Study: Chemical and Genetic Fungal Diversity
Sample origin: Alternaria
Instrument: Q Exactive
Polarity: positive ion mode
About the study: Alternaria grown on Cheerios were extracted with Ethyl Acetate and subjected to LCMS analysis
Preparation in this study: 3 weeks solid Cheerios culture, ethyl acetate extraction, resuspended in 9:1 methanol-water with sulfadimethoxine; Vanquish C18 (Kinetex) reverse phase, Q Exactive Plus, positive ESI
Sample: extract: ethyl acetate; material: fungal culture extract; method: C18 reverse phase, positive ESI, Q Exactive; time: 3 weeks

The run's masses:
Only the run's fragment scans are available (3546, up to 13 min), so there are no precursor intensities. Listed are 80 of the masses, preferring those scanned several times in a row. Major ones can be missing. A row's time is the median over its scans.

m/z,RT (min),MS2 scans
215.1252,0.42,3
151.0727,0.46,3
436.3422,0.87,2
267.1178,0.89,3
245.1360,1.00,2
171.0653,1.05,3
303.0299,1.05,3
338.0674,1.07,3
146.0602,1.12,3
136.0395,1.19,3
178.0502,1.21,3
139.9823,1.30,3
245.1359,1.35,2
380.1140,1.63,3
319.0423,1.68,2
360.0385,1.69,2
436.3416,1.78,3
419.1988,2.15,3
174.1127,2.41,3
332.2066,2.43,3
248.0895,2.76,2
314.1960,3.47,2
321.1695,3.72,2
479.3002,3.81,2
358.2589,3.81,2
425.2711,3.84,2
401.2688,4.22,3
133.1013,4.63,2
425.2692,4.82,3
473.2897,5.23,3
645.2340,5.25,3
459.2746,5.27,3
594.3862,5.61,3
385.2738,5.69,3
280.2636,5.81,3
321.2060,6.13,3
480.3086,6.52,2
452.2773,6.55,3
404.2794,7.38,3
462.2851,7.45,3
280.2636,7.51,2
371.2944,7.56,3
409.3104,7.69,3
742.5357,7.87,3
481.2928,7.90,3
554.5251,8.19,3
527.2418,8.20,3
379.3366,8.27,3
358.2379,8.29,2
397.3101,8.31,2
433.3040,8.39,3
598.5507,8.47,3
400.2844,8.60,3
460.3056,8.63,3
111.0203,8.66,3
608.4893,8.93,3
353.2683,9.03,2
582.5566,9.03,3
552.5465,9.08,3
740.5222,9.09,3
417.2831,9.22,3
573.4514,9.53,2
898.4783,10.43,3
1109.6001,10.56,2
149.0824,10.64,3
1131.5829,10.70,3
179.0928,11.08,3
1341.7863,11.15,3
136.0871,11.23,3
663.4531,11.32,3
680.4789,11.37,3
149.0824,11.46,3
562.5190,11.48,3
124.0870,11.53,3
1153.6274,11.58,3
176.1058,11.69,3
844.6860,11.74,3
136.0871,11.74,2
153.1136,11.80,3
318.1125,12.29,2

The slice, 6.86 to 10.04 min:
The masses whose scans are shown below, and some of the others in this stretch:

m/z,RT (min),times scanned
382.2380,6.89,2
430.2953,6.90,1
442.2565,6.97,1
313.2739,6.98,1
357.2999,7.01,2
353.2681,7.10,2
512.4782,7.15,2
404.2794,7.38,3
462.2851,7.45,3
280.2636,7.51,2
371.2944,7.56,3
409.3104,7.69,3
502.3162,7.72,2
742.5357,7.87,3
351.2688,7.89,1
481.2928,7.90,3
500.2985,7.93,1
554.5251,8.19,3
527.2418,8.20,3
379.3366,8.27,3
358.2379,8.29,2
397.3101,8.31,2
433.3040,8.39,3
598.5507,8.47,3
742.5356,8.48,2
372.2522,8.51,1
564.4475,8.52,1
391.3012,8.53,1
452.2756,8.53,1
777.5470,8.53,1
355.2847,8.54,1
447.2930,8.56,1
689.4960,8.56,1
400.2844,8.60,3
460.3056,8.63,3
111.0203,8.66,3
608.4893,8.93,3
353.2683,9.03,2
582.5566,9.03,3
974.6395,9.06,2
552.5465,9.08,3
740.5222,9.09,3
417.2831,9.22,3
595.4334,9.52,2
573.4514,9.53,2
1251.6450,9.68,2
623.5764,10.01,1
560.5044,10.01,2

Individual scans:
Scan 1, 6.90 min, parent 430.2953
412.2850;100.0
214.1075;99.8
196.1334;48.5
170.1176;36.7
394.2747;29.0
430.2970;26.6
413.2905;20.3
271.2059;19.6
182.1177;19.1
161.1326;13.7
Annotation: [M+H]+ of C26H39NO4; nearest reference CCC(C)c1c(O)c(C(=O)C2C3C(C)CC(C)CC3C=CC2C2(C)OC2C)c(O)n1C, or a close isomer.

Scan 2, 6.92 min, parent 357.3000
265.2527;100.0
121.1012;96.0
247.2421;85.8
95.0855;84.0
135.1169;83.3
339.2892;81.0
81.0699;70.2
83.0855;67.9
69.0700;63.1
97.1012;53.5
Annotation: The ion is C21H41O4+. Estimated probability 1.00. Likely class: Glycerolipids.

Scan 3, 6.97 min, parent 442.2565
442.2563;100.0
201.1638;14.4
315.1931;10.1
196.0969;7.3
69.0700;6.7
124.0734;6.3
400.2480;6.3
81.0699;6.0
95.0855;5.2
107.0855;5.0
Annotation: Low-mass fragments fit 107.0855 C8H11+, 95.0855 C7H11+, 81.0699 C6H9+, 69.0700 C5H9+. Tentative formulas, best first: C19H41NO8P+ 0.84; C24H37NNaO5+ 0.10. The first would be C19H40NO8P as [M+H]+. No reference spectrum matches.

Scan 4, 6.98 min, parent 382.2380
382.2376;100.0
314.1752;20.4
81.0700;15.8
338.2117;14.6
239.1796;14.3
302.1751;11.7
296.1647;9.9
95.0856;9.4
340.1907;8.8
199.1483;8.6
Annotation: The ion is C24H32NO3+. Estimated probability 1.00.

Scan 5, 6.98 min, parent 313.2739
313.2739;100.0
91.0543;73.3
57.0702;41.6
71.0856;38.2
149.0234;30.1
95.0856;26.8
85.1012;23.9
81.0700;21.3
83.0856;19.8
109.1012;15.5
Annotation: The ion is C19H37O3+. Estimated probability 1.00.

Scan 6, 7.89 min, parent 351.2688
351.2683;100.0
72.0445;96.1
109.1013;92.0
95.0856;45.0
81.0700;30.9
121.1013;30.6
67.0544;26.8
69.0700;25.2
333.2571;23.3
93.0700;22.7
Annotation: Low-mass fragments fit 109.1013 C8H13+, 95.0856 C7H11+, 81.0700 C6H9+, 72.0445 C3H6NO+, 67.0544 C5H7+. No formula scored well. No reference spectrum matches.

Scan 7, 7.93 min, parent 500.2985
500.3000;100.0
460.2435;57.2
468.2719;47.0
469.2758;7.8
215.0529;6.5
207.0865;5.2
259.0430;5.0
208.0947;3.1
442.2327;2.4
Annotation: Mass differences fit CH4O to 468.2719. Tentative composition C27H43NNaO6+. This ion alone may not settle the call.

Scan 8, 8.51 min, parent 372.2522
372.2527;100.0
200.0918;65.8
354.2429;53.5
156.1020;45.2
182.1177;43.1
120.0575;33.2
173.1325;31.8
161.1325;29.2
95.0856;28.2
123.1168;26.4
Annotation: Mass differences fit H2O to 354.2429. C23H34NO3+; most likely C23H33NO3 as [M+H]+. No structure assigned. This scan alone may not settle the call. Estimated probability 0.73.

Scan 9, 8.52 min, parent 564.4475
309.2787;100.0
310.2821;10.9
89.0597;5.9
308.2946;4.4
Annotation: [M+NH4]+ of C30H58O8; a weak lead is CCCCCCCCC=CCCCCCCCC(=O)OCCOCCOCCOCCOCCOCCO or something close to it. Estimated probability 0.67. Likely class: Fatty Acyls.

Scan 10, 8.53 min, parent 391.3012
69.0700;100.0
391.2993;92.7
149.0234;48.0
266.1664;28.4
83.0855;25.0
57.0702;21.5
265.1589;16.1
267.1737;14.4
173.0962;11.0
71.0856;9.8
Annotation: Low-mass fragments fit 83.0855 C6H11+, 71.0856 C5H11+, 69.0700 C5H9+, 57.0702 C4H9+. No formula scored well. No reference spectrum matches.

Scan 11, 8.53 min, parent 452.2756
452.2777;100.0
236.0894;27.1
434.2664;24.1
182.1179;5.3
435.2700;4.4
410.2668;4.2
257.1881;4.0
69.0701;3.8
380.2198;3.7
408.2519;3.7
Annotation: Mass differences fit H2O to 434.2664. Low-mass fragments fit 69.0701 C5H9+. Tentative formulas, best first: C21H43NO7P+ 0.26. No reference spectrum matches.

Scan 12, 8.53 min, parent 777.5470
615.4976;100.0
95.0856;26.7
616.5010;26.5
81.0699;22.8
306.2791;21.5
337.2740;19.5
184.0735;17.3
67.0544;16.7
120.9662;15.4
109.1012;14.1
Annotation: Low-mass fragments fit 109.1012 C8H13+, 95.0856 C7H11+, 81.0699 C6H9+, 67.0544 C5H7+. No formula scored well. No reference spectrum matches.

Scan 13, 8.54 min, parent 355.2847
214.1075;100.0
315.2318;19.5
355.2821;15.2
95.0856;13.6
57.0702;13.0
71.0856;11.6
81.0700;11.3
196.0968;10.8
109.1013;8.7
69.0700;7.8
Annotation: Tentative composition C21H39O4+. Some main peaks are unassigned, so the spectrum may be mixed.

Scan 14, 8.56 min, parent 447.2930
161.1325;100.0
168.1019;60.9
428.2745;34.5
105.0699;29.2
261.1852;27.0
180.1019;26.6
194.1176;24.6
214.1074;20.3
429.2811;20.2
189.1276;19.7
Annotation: Tentative composition C26H40NO5+. The selected precursor is its M+1 isotope peak. Estimated probability 0.75.

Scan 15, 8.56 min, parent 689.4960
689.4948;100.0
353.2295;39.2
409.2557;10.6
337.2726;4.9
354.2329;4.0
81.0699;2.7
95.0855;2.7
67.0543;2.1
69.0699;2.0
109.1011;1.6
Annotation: Tentative composition C39H70NaO8+. This ion alone may not settle the call. Estimated probability 0.67.

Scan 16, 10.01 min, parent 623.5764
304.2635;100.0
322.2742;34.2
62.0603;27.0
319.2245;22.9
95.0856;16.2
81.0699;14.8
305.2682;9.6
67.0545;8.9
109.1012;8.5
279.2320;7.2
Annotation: Low-mass fragments fit 109.1012 C8H13+, 95.0856 C7H11+, 81.0699 C6H9+, 67.0545 C5H7+, 62.0603 C2H8NO+. No formula scored well. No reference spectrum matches.

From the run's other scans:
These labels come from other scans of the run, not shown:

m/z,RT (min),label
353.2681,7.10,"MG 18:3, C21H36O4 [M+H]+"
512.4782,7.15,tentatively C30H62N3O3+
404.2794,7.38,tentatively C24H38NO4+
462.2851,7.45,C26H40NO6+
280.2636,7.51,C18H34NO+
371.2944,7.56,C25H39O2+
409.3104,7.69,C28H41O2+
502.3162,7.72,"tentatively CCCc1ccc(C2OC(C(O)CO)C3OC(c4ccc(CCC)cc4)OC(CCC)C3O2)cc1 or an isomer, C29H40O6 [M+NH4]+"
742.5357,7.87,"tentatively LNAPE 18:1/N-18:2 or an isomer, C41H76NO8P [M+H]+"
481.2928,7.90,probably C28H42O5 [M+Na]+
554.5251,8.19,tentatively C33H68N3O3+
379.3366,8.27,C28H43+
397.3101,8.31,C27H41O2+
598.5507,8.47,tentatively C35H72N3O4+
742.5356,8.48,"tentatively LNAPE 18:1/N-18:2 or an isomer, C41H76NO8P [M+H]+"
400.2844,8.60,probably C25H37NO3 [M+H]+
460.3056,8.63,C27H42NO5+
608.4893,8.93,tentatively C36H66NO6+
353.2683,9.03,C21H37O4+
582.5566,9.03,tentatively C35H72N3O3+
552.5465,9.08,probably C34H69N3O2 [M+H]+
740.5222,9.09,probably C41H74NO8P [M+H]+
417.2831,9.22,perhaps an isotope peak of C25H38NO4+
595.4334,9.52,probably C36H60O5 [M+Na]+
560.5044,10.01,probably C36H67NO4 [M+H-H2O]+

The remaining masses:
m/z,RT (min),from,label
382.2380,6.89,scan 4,C24H32NO3+
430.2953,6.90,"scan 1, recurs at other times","tentatively CCC(C)c1c(O)c(C(=O)C2C3C(C)CC(C)CC3C=CC2C2(C)OC2C)c(O)n1C or an isomer, C26H39NO4 [M+H]+ (perhaps background, or a peak's tail)"
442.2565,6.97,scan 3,unassigned
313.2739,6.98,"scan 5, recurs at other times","C19H37O3+ (perhaps background, or a peak's tail)"
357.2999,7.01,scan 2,C21H41O4+
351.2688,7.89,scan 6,unassigned
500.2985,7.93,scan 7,tentatively C27H43NNaO6+
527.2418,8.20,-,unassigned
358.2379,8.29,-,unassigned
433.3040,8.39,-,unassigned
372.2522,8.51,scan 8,probably C23H33NO3 [M+H]+
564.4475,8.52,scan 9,"tentatively CCCCCCCCC=CCCCCCCCC(=O)OCCOCCOCCOCCOCCOCCO or an isomer, C30H58O8 [M+NH4]+, usually a lab contaminant"
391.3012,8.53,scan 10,unassigned
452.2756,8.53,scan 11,unassigned
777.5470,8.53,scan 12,unassigned
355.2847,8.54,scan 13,tentatively C21H39O4+ (the spectrum may be mixed)
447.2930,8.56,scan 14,perhaps an isotope peak of C26H40NO5+
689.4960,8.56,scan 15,tentatively C39H70NaO8+
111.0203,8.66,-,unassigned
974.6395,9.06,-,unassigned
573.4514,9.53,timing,probably [M+H]+ of the molecule that gives 595.4334 (C36H60O5)
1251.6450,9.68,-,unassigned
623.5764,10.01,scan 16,unassigned

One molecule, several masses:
- At 9.52 min, 2 masses probably come from one molecule, C36H60O5: 595.4334 [M+Na]+ and 573.4514 [M+H]+.